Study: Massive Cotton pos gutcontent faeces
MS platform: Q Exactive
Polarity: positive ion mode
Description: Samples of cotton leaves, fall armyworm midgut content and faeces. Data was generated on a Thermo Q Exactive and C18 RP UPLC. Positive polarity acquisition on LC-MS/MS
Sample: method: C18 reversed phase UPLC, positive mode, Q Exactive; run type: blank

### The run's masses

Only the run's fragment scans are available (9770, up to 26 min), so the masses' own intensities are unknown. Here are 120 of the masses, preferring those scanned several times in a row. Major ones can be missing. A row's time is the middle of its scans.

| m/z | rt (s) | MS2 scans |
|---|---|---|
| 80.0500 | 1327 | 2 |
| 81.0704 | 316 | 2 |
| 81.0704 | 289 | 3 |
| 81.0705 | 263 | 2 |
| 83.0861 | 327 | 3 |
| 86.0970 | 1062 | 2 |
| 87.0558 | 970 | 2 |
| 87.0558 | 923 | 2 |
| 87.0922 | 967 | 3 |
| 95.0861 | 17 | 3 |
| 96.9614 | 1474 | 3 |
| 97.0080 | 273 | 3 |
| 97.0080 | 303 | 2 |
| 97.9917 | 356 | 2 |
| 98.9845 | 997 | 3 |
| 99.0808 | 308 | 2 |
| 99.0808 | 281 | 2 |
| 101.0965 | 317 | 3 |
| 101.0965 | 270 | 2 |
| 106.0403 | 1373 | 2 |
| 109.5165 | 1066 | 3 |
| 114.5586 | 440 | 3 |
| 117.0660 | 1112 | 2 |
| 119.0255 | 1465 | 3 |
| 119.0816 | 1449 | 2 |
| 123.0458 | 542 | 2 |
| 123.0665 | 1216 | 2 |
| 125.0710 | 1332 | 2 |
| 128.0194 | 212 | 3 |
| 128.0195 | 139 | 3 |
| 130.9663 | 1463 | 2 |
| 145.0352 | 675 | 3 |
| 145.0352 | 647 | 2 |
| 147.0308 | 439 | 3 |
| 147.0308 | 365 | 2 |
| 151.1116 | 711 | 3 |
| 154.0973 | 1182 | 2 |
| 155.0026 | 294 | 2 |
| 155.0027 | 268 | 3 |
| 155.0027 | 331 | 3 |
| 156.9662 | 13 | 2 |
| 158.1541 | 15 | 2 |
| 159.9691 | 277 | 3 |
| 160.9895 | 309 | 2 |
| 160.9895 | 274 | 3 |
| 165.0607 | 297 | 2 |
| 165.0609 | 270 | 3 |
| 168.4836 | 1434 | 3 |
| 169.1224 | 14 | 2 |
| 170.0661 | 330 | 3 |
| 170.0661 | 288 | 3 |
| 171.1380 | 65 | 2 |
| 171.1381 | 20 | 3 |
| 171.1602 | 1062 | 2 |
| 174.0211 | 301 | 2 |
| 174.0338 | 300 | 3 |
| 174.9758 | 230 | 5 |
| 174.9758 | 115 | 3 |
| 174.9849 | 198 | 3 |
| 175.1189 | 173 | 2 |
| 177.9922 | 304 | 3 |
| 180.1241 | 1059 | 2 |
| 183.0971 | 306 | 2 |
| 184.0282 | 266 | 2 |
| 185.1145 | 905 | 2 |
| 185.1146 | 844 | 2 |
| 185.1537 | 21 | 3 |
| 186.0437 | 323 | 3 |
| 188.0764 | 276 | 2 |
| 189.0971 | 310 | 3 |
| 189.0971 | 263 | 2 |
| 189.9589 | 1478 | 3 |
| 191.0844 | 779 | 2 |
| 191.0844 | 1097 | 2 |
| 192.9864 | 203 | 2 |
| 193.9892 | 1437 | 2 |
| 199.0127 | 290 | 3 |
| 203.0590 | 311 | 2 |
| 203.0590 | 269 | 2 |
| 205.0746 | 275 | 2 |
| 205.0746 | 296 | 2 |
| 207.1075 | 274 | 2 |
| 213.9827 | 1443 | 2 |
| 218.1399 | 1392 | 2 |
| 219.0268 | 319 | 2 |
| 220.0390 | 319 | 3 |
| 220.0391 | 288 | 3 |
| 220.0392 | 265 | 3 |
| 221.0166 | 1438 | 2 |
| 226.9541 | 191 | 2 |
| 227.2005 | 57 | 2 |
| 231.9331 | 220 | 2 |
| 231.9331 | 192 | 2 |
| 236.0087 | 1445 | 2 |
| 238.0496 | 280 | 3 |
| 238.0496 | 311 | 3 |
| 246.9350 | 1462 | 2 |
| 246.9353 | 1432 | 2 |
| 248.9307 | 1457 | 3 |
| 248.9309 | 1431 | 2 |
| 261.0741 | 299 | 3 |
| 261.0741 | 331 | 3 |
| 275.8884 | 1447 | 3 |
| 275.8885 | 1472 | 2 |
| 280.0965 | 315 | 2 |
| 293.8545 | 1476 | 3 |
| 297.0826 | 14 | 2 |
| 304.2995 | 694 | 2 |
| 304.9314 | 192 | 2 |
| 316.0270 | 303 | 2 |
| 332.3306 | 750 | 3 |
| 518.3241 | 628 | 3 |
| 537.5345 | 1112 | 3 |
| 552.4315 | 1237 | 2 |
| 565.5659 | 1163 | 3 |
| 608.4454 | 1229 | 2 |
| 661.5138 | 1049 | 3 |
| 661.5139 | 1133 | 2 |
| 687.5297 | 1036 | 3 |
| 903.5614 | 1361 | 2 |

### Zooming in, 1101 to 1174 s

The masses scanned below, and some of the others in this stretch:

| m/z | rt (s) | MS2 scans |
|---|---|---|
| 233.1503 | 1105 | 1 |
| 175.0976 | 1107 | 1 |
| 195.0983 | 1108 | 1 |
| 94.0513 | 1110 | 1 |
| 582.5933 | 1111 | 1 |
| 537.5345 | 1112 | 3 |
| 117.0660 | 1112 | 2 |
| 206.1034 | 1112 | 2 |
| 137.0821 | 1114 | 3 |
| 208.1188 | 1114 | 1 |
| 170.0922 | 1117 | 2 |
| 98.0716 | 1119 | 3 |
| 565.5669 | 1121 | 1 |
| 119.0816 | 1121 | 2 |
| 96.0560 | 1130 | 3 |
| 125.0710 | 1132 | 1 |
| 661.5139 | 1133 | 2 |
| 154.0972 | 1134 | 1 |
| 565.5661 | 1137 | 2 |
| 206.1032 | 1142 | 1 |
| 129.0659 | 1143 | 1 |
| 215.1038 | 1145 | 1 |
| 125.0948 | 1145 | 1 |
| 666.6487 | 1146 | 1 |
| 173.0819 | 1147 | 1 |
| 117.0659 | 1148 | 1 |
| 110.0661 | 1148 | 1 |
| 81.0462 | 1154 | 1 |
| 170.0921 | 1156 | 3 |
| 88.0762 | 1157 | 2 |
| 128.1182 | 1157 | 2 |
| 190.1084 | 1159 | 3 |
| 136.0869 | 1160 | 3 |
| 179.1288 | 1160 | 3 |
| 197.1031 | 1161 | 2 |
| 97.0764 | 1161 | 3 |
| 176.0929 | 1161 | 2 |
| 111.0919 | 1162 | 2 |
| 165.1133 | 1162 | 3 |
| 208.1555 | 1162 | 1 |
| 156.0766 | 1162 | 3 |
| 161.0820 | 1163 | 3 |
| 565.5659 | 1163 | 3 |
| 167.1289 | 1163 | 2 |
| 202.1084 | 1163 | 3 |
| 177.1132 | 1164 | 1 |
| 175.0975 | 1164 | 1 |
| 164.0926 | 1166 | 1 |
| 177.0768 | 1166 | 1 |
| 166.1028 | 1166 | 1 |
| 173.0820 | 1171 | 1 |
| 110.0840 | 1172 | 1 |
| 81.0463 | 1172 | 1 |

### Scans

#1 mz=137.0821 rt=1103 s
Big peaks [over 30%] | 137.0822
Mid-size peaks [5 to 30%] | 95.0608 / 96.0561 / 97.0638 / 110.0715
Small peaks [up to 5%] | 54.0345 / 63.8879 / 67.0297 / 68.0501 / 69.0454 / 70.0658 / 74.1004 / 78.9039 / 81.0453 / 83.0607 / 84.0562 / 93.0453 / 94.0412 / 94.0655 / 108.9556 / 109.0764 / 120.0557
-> Composition C6H9N4+; not identified further. Confidence 1.00.
Fragment ions:
- 137.0822: C6H9N4+ precursor
- 120.0557: C6H6N3+ (NH3 lost)
- 110.0715: C5H8N3+ (HCN lost)
- 96.0561: C4H6N3+ (C2H3N lost)
- 95.0608: C5H7N2+ (CH2N2 lost)
- 94.0412: C4H4N3+ (C2H5N lost)
- 93.0453: C5H5N2+ (CH4N2 lost)
- 84.0562: C3H6N3+ (C3H3N lost)
- 83.0607: C4H7N2+ (C2H2N2 lost)
- 81.0453: C4H5N2+ (C2H4N2 lost)
- 70.0658: C4H8N+ (C2HN3 lost)
- 69.0454: C3H5N2+ (C3H4N2 lost)
- 68.0501: C4H6N+ (C2H3N3 lost)
- 67.0297: C3H3N2+ (C3H6N2 lost)
- 54.0345: C3H4N+ (C3H5N3 lost)

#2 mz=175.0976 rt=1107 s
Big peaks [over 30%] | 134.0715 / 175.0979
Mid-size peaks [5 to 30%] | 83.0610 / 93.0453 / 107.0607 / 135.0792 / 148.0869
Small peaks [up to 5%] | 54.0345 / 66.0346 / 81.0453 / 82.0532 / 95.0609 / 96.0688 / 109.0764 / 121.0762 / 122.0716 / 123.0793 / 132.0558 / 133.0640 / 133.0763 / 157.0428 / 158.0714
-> Composition C9H11N4+; not identified further. Confidence 0.99.
Fragment ions:
- 175.0979: C9H11N4+ precursor
- 158.0714: C9H8N3+ (NH3 lost)
- 148.0869: C8H10N3+ (HCN lost)
- 135.0792: C7H9N3+•
- 134.0715: C7H8N3+ (C2H3N lost)
- 133.0763: C8H9N2+ (CH2N2 lost)
- 132.0558: C7H6N3+ (C2H5N lost)
- 122.0716: C6H8N3+ (C3H3N lost)
- 121.0762: C7H9N2+ (C2H2N2 lost)
- 109.0764: C6H9N2+ (C3H2N2 lost)
- 107.0607: C6H7N2+ (C3H4N2 lost)
- 95.0609: C5H7N2+ (C4H4N2 lost)
- 93.0453: C5H5N2+ (C4H6N2 lost)
- 83.0610: C4H7N2+ (C5H4N2 lost)
- 81.0453: C4H5N2+ (C5H6N2 lost)
- 66.0346: C4H4N+
- 54.0345: C3H4N+

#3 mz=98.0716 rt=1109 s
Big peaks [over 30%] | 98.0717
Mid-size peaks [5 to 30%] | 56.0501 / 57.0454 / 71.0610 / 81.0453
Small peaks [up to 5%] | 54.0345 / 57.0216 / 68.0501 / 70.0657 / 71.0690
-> Composition C4H8N3+; not identified further. Confidence 1.00.
Fragment ions:
- 98.0717: C4H8N3+ precursor
- 81.0453: C4H5N2+ (NH3 lost)
- 71.0610: C3H7N2+ (HCN lost)
- 57.0454: C2H5N2+ (C2H3N lost)
- 56.0501: C3H6N+ (CH2N2 lost)
- 54.0345: C3H4N+ (CH4N2 lost)

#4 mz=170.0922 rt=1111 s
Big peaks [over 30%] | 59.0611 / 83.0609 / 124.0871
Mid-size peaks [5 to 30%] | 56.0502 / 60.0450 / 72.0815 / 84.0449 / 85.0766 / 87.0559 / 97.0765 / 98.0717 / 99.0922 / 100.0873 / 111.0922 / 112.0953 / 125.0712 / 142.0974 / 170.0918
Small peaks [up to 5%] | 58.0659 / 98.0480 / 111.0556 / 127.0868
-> Composition C7H12N3O2+; not identified further. Confidence 1.00.
Fragment ions:
- 170.0918: C7H12N3O2+ precursor
- 142.0974: C6H12N3O+ (CO lost)
- 127.0868: C6H11N2O+ (HNCO lost)
- 125.0712: C6H9N2O+ (CH3NO lost)
- 124.0871: C6H10N3+ (CH2O2 lost)
- 111.0922: C6H11N2+ (CHNO2 lost)
- 111.0556: C5H7N2O+ (C2H5NO lost)
- 100.0873: C4H10N3+ (C3H2O2 lost)
- 99.0922: C5H11N2+ (C2HNO2 lost)
- 98.0717: C4H8N3+ (C3H4O2 lost)
- 97.0765: C5H9N2+ (C2H3NO2 lost)
- 87.0559: C3H7N2O+ (C4H5NO lost)
- 85.0766: C4H9N2+ (C3H3NO2 lost)
- 84.0449: C4H6NO+ (C3H6N2O lost)
- 83.0609: C4H7N2+ (C3H5NO2 lost)
- 72.0815: C4H10N+ (C3H2N2O2 lost)
- 60.0450: C2H6NO+
- 59.0611: C2H7N2+
- 58.0659: C3H8N+
- 56.0502: C3H6N+

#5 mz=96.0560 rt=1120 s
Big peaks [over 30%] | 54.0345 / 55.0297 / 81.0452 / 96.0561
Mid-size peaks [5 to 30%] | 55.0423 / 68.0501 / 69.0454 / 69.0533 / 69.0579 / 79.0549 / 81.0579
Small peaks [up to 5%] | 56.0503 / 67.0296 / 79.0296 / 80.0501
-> Tentative composition C4H6N3+. Confidence 0.70.
Fragment ions:
- 96.0561: C4H6N3+ precursor
- 79.0296: C4H3N2+ (NH3 lost)
- 69.0454: C3H5N2+ (HCN lost)
- 67.0296: C3H3N2+ (CH3N lost)
- 56.0503: C3H6N+ (CN2 lost)
- 55.0297: C2H3N2+ (C2H3N lost)
- 54.0345: C3H4N+ (CH2N2 lost)

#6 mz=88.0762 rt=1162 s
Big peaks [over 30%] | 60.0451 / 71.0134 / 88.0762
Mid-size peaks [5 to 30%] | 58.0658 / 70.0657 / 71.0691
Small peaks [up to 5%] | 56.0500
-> C4H10NO+; most likely C4H9NO as [M+H]+. No structure assigned. Confidence 0.92.
Structure candidates for C4H9NO [M+H]+, most likely first:
- 2-(1-Aziridinyl)ethanol, OCCN1CC1 0.08
- pyrrolidin-3-ol, OC1CCNC1 0.04
- something else 0.88
Fragment ions:
- 88.0762: C4H10NO+ precursor
- 70.0657: C4H8N+ (H2O lost)
- 60.0451: C2H6NO+ (C2H4 lost)
- 58.0658: C3H8N+ (CH2O lost)
- 56.0500: C3H6N+ (CH4O lost)

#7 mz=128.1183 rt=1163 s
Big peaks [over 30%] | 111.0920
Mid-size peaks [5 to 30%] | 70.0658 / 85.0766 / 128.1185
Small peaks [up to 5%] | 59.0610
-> Composition C6H14N3+; not identified further. Confidence 1.00.
Structure candidates for C6H13N3 [M+H]+, most likely first:
- (2-methyl-1,4,5,6-tetrahydropyrimidin-6-yl)methanamine, CC1=NCCC(CN)N1 0.12
- 3-(3-aminopropylamino)propanenitrile, N#CCCNCCCN 0.06
- something else 0.82
Fragment ions:
- 128.1185: C6H14N3+ precursor
- 111.0920: C6H11N2+ (NH3 lost)
- 85.0766: C4H9N2+ (C2H5N lost)
- 70.0658: C4H8N+ (C2H6N2 lost)
- 59.0610: C2H7N2+ (C4H7N lost)

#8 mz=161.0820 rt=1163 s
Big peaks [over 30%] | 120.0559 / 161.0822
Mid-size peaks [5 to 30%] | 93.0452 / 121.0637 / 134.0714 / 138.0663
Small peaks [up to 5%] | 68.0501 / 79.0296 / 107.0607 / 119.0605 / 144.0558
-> Composition C8H9N4+; not identified further. Confidence 1.00.
Fragment ions:
- 161.0822: C8H9N4+ precursor
- 134.0714: C7H8N3+ (HCN lost)
- 121.0637: C6H7N3+•
- 120.0559: C6H6N3+ (C2H3N lost)
- 107.0607: C6H7N2+ (C2H2N2 lost)
- 93.0452: C5H5N2+ (C3H4N2 lost)
- 79.0296: C4H3N2+ (C4H6N2 lost)

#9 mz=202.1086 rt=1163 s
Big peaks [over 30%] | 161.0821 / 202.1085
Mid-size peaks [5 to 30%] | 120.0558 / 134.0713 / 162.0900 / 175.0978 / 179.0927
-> Composition C10H12N5+; not identified further. Confidence 0.99.
Fragment ions:
- 202.1085: C10H12N5+ precursor
- 175.0978: C9H11N4+ (HCN lost)
- 161.0821: C8H9N4+ (C2H3N lost)
- 134.0713: C7H8N3+ (C3H4N2 lost)
- 120.0558: C6H6N3+ (C4H6N2 lost)

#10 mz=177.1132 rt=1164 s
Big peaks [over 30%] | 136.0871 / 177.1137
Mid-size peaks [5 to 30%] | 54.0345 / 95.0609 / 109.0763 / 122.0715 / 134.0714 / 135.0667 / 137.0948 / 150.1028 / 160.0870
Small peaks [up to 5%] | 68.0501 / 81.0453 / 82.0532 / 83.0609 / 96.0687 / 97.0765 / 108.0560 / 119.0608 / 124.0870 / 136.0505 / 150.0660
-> Composition C9H13N4+; not identified further. Confidence 1.00.
Fragment ions:
- 177.1137: C9H13N4+ precursor
- 160.0870: C9H10N3+ (NH3 lost)
- 150.1028: C8H12N3+ (HCN lost)
- 137.0948: C7H11N3+•
- 136.0871: C7H10N3+ (C2H3N lost)
- 135.0667: C6H7N4+ (C3H6 lost)
- 134.0714: C7H8N3+ (C2H5N lost)
- 124.0870: C6H10N3+ (C3H3N lost)
- 122.0715: C6H8N3+ (C3H5N lost)
- 119.0608: C7H7N2+ (C2H6N2 lost)
- 109.0763: C6H9N2+ (C3H4N2 lost)
- 108.0560: C5H6N3+ (C4H7N lost)
- 97.0765: C5H9N2+ (C4H4N2 lost)
- 95.0609: C5H7N2+ (C4H6N2 lost)
- 83.0609: C4H7N2+ (C5H6N2 lost)
- 81.0453: C4H5N2+ (C5H8N2 lost)
- 68.0501: C4H6N+
- 54.0345: C3H4N+

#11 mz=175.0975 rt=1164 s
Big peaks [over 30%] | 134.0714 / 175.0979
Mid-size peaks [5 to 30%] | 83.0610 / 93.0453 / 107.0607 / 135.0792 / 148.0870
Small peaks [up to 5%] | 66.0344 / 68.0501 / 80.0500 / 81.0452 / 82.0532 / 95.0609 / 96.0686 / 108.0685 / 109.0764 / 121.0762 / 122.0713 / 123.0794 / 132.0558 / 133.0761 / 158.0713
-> Composition C9H11N4+; not identified further. Confidence 0.97.
Fragment ions:
- 175.0979: C9H11N4+ precursor
- 158.0713: C9H8N3+ (NH3 lost)
- 148.0870: C8H10N3+ (HCN lost)
- 135.0792: C7H9N3+•
- 134.0714: C7H8N3+ (C2H3N lost)
- 133.0761: C8H9N2+ (CH2N2 lost)
- 132.0558: C7H6N3+ (C2H5N lost)
- 122.0713: C6H8N3+ (C3H3N lost)
- 121.0762: C7H9N2+ (C2H2N2 lost)
- 109.0764: C6H9N2+ (C3H2N2 lost)
- 107.0607: C6H7N2+ (C3H4N2 lost)
- 95.0609: C5H7N2+ (C4H4N2 lost)
- 93.0453: C5H5N2+ (C4H6N2 lost)
- 83.0610: C4H7N2+ (C5H4N2 lost)
- 81.0452: C4H5N2+ (C5H6N2 lost)
- 80.0500: C5H6N+ (C4H5N3 lost)
- 66.0344: C4H4N+

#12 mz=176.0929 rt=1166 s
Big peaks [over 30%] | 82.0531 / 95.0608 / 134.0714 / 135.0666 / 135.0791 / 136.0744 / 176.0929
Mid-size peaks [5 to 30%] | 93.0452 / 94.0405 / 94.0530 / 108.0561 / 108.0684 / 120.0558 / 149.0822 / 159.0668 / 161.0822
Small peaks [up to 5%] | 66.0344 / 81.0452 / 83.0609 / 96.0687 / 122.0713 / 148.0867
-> Composition C8H10N5+; not identified further. Confidence 0.99.
Fragment ions:
- 176.0929: C8H10N5+ precursor
- 159.0668: C8H7N4+ (NH3 lost)
- 149.0822: C7H9N4+ (HCN lost)
- 136.0744: C6H8N4+•
- 135.0791: C7H9N3+•
- 135.0666: C6H7N4+ (C2H3N lost)
- 134.0714: C7H8N3+ (CH2N2 lost)
- 122.0713: C6H8N3+ (C2H2N2 lost)
- 120.0558: C6H6N3+ (C2H4N2 lost)
- 108.0561: C5H6N3+ (C3H4N2 lost)
- 95.0608: C5H7N2+ (C3H3N3 lost)
- 94.0530: C5H6N2+•
- 94.0405: C4H4N3+ (C4H6N2 lost)
- 93.0452: C5H5N2+ (C3H5N3 lost)
- 83.0609: C4H7N2+ (C4H3N3 lost)
- 81.0452: C4H5N2+ (C4H5N3 lost)
- 66.0344: C4H4N+

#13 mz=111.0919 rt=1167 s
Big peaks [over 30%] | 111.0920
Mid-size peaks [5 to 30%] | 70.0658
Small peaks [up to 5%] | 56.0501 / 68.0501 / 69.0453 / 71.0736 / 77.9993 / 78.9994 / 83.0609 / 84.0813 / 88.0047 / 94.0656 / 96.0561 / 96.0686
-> Composition C6H11N2+; not identified further. Confidence 1.00.
Fragment ions:
- 111.0920: C6H11N2+ precursor
- 94.0656: C6H8N+ (NH3 lost)
- 84.0813: C5H10N+ (HCN lost)
- 83.0609: C4H7N2+ (C2H4 lost)
- 70.0658: C4H8N+ (C2H3N lost)
- 69.0453: C3H5N2+ (C3H6 lost)
- 68.0501: C4H6N+ (C2H5N lost)
- 56.0501: C3H6N+ (C3H5N lost)

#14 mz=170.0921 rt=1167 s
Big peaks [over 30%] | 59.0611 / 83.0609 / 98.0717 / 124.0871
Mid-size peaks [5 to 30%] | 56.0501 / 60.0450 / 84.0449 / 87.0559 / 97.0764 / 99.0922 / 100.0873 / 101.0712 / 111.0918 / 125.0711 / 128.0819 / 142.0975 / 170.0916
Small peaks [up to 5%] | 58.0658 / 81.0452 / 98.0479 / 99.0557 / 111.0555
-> Composition C7H12N3O2+; not identified further. Confidence 1.00.
Fragment ions:
- 170.0916: C7H12N3O2+ precursor
- 142.0975: C6H12N3O+ (CO lost)
- 128.0819: C5H10N3O+ (C2H2O lost)
- 125.0711: C6H9N2O+ (CH3NO lost)
- 124.0871: C6H10N3+ (CH2O2 lost)
- 111.0918: C6H11N2+ (CHNO2 lost)
- 111.0555: C5H7N2O+ (C2H5NO lost)
- 101.0712: C4H9N2O+ (C3H3NO lost)
- 100.0873: C4H10N3+ (C3H2O2 lost)
- 99.0922: C5H11N2+ (C2HNO2 lost)
- 98.0717: C4H8N3+ (C3H4O2 lost)
- 97.0764: C5H9N2+ (C2H3NO2 lost)
- 87.0559: C3H7N2O+ (C4H5NO lost)
- 84.0449: C4H6NO+ (C3H6N2O lost)
- 83.0609: C4H7N2+ (C3H5NO2 lost)
- 81.0452: C4H5N2+ (C3H7NO2 lost)
- 60.0450: C2H6NO+
- 59.0611: C2H7N2+
- 58.0658: C3H8N+
- 56.0501: C3H6N+

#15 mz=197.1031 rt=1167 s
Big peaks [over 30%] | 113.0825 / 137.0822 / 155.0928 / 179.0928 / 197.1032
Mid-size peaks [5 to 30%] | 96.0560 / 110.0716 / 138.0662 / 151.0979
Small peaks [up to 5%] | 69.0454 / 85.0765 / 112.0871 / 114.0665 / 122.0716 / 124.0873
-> Composition C8H13N4O2+; not identified further. Confidence 0.99.
Fragment ions:
- 197.1032: C8H13N4O2+ precursor
- 179.0928: C8H11N4O+ (H2O lost)
- 155.0928: C6H11N4O+ (C2H2O lost)
- 151.0979: C7H11N4+ (CH2O2 lost)
- 138.0662: C6H8N3O+ (C2H5NO lost)
- 137.0822: C6H9N4+ (C2H4O2 lost)
- 113.0825: C4H9N4+ (C4H4O2 lost)
- 110.0716: C5H8N3+ (C3H5NO2 lost)
- 96.0560: C4H6N3+

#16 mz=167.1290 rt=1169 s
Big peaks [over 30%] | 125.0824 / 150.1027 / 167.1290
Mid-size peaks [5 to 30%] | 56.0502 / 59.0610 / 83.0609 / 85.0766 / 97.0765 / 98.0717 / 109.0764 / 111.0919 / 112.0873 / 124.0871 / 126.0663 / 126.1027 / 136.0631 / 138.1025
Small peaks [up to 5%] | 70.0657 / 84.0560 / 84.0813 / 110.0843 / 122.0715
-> Composition C8H15N4+; not identified further. Confidence 1.00.
Fragment ions:
- 167.1290: C8H15N4+ precursor
- 150.1027: C8H12N3+ (NH3 lost)
- 138.1025: C7H12N3+ (CH3N lost)
- 126.1027: C6H12N3+ (C2H3N lost)
- 125.0824: C5H9N4+ (C3H6 lost)
- 124.0871: C6H10N3+ (C2H5N lost)
- 112.0873: C5H10N3+ (C3H5N lost)
- 111.0919: C6H11N2+ (C2H4N2 lost)
- 109.0764: C6H9N2+ (C2H6N2 lost)
- 98.0717: C4H8N3+ (C4H7N lost)
- 97.0765: C5H9N2+ (C3H6N2 lost)
- 85.0766: C4H9N2+ (C4H6N2 lost)
- 84.0813: C5H10N+ (C3H5N3 lost)
- 84.0560: C3H6N3+ (C5H9N lost)
- 83.0609: C4H7N2+ (C4H8N2 lost)
- 70.0657: C4H8N+ (C4H7N3 lost)
- 59.0610: C2H7N2+
- 56.0502: C3H6N+

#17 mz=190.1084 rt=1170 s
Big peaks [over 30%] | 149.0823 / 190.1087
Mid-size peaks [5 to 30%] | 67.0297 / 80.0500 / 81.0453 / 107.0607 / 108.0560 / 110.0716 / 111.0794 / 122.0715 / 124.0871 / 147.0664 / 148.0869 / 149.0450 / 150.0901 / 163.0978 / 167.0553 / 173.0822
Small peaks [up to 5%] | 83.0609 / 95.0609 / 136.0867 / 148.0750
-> Composition C9H12N5+; not identified further. Confidence 0.99.
Fragment ions:
- 190.1087: C9H12N5+ precursor
- 173.0822: C9H9N4+ (NH3 lost)
- 163.0978: C8H11N4+ (HCN lost)
- 150.0901: C7H10N4+•
- 149.0823: C7H9N4+ (C2H3N lost)
- 148.0869: C8H10N3+ (CH2N2 lost)
- 147.0664: C7H7N4+ (C2H5N lost)
- 136.0867: C7H10N3+ (C2H2N2 lost)
- 124.0871: C6H10N3+ (C3H2N2 lost)
- 122.0715: C6H8N3+ (C3H4N2 lost)
- 110.0716: C5H8N3+ (C4H4N2 lost)
- 108.0560: C5H6N3+ (C4H6N2 lost)
- 107.0607: C6H7N2+ (C3H5N3 lost)
- 95.0609: C5H7N2+ (C4H5N3 lost)
- 83.0609: C4H7N2+
- 81.0453: C4H5N2+
- 80.0500: C5H6N+
- 67.0297: C3H3N2+

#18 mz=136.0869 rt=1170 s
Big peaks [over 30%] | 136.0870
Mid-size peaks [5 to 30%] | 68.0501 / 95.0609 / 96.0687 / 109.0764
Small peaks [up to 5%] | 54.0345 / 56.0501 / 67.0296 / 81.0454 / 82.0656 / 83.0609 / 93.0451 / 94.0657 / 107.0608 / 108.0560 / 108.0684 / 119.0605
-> Composition C7H10N3+; not identified further. Confidence 1.00.
Fragment ions:
- 136.0870: C7H10N3+ precursor
- 119.0605: C7H7N2+ (NH3 lost)
- 109.0764: C6H9N2+ (HCN lost)
- 108.0560: C5H6N3+ (C2H4 lost)
- 95.0609: C5H7N2+ (C2H3N lost)
- 93.0451: C5H5N2+ (C2H5N lost)
- 83.0609: C4H7N2+ (C3H3N lost)
- 82.0656: C5H8N+ (C2H2N2 lost)
- 81.0454: C4H5N2+ (C3H5N lost)
- 68.0501: C4H6N+ (C3H4N2 lost)
- 54.0345: C3H4N+ (C4H6N2 lost)

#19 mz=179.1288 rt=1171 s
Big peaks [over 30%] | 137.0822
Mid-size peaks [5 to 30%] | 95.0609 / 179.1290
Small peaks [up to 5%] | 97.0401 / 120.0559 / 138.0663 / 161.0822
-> Composition C9H15N4+; not identified further. Confidence 1.00.
Fragment ions:
- 179.1290: C9H15N4+ precursor
- 137.0822: C6H9N4+ (C3H6 lost)
- 95.0609: C5H7N2+ (C4H8N2 lost)

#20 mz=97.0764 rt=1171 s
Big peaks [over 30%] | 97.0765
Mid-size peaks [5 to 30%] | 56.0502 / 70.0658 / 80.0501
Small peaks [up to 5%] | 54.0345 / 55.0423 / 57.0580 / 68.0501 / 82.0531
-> Composition C5H9N2+; not identified further. Confidence 1.00.
Fragment ions:
- 97.0765: C5H9N2+ precursor
- 80.0501: C5H6N+ (NH3 lost)
- 70.0658: C4H8N+ (HCN lost)
- 68.0501: C4H6N+ (CH3N lost)
- 56.0502: C3H6N+ (C2H3N lost)
- 54.0345: C3H4N+ (C2H5N lost)

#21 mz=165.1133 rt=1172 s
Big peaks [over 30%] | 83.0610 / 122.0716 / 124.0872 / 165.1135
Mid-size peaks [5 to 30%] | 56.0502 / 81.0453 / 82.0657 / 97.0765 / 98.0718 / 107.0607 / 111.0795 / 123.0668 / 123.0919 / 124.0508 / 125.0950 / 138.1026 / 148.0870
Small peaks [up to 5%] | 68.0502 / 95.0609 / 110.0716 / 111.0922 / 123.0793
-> Composition C8H13N4+; not identified further. Confidence 1.00.
Fragment ions:
- 165.1135: C8H13N4+ precursor
- 148.0870: C8H10N3+ (NH3 lost)
- 138.1026: C7H12N3+ (HCN lost)
- 124.0872: C6H10N3+ (C2H3N lost)
- 123.0919: C7H11N2+ (CH2N2 lost)
- 123.0668: C5H7N4+ (C3H6 lost)
- 122.0716: C6H8N3+ (C2H5N lost)
- 111.0922: C6H11N2+ (C2H2N2 lost)
- 110.0716: C5H8N3+ (C3H5N lost)
- 107.0607: C6H7N2+ (C2H6N2 lost)
- 98.0718: C4H8N3+ (C4H5N lost)
- 97.0765: C5H9N2+ (C3H4N2 lost)
- 95.0609: C5H7N2+ (C3H6N2 lost)
- 83.0610: C4H7N2+ (C4H6N2 lost)
- 82.0657: C5H8N+ (C3H5N3 lost)
- 81.0453: C4H5N2+ (C4H8N2 lost)
- 68.0502: C4H6N+ (C4H7N3 lost)
- 56.0502: C3H6N+

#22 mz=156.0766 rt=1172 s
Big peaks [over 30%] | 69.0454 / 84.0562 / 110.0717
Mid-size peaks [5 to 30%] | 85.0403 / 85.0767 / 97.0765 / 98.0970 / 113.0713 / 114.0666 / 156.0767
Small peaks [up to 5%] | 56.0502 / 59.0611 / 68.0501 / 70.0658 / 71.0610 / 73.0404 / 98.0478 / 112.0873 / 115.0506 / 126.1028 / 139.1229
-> C6H10N3O2+; most likely C6H9N3O2 as [M+H]+. No structure assigned. Confidence 0.88.
Structure candidates for C6H9N3O2 [M+H]+, most likely first:
- histidine, NC(Cc1c[nH]cn1)C(=O)O 0.14
- 3-(1-Pyrazolyl)-alanine, NC(Cn1cccn1)C(=O)O 0.07
- 2-(pyrazol-1-ylamino)propanoic acid, CC(Nn1cccn1)C(=O)O 0.07
- something else 0.72
Fragment ions:
- 156.0767: C6H10N3O2+ precursor
- 115.0506: C4H7N2O2+ (C2H3N lost)
- 114.0666: C4H8N3O+ (C2H2O lost)
- 113.0713: C5H9N2O+ (HNCO lost)
- 110.0717: C5H8N3+ (CH2O2 lost)
- 97.0765: C5H9N2+ (CHNO2 lost)
- 85.0767: C4H9N2+ (C2HNO2 lost)
- 85.0403: C3H5N2O+ (C3H5NO lost)
- 84.0562: C3H6N3+ (C3H4O2 lost)
- 69.0454: C3H5N2+ (C3H5NO2 lost)
- 68.0501: C4H6N+ (C2H4N2O2 lost)

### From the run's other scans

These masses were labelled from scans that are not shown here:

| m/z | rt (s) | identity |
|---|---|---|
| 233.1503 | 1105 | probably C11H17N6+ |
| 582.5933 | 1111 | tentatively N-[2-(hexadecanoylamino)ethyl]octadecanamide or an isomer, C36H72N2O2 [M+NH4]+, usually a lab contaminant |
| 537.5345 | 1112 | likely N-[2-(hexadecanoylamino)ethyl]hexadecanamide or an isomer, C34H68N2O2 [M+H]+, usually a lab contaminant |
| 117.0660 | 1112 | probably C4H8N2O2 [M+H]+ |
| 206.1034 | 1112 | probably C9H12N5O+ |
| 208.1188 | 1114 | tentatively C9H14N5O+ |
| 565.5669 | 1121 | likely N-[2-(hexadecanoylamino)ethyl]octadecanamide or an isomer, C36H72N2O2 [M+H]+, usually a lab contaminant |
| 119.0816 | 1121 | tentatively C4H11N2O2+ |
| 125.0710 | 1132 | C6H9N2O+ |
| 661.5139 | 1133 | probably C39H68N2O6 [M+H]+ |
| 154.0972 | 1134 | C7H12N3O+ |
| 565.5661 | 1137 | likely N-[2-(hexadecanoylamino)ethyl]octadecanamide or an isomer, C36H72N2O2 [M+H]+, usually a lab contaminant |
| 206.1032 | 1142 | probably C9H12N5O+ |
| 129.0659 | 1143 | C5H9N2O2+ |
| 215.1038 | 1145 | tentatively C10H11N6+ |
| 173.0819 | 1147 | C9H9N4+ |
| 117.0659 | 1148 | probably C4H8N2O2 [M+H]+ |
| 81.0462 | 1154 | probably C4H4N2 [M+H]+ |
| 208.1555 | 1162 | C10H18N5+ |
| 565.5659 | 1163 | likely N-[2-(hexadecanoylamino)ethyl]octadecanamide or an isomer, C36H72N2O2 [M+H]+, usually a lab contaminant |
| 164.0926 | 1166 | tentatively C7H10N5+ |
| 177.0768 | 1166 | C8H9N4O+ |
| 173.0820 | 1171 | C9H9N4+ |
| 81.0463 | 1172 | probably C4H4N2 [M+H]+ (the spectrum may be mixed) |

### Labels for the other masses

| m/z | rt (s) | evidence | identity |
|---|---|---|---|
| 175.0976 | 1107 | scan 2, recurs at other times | C9H11N4+ (perhaps background, or a peak's tail) |
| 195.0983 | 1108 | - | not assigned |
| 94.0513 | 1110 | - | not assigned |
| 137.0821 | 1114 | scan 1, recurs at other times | C6H9N4+ (perhaps background, or a peak's tail) |
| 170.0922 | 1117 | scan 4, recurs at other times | C7H12N3O2+ (perhaps background, or a peak's tail) |
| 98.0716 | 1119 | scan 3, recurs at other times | C4H8N3+ (perhaps background, or a peak's tail) |
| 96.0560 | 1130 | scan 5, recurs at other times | tentatively C4H6N3+ (perhaps background, or a peak's tail) |
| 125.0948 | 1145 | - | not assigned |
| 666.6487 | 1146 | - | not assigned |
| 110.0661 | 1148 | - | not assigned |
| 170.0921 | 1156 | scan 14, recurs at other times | C7H12N3O2+ (perhaps background, or a peak's tail) |
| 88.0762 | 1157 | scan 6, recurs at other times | probably C4H9NO [M+H]+ (perhaps background, or a peak's tail) |
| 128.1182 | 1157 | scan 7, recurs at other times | C6H14N3+ (perhaps background, or a peak's tail) |
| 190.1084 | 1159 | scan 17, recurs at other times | C9H12N5+ (perhaps background, or a peak's tail) |
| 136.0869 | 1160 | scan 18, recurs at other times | C7H10N3+ (perhaps background, or a peak's tail) |
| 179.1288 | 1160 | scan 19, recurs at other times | C9H15N4+ (perhaps background, or a peak's tail) |
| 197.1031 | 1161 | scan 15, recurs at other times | C8H13N4O2+ (perhaps background, or a peak's tail) |
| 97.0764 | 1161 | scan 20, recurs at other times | C5H9N2+ (perhaps background, or a peak's tail) |
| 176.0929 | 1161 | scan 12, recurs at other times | C8H10N5+ (perhaps background, or a peak's tail) |
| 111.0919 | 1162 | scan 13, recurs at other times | C6H11N2+ (perhaps background, or a peak's tail) |
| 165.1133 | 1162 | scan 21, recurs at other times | C8H13N4+ (perhaps background, or a peak's tail) |
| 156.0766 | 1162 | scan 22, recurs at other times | probably C6H9N3O2 [M+H]+ (perhaps background, or a peak's tail) |
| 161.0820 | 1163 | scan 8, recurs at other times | C8H9N4+ (perhaps background, or a peak's tail) |
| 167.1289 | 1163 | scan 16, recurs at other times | C8H15N4+ (perhaps background, or a peak's tail) |
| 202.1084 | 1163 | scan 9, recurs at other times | C10H12N5+ (perhaps background, or a peak's tail) |
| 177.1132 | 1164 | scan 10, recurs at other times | C9H13N4+ (perhaps background, or a peak's tail) |
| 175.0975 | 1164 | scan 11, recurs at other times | C9H11N4+ (perhaps background, or a peak's tail) |
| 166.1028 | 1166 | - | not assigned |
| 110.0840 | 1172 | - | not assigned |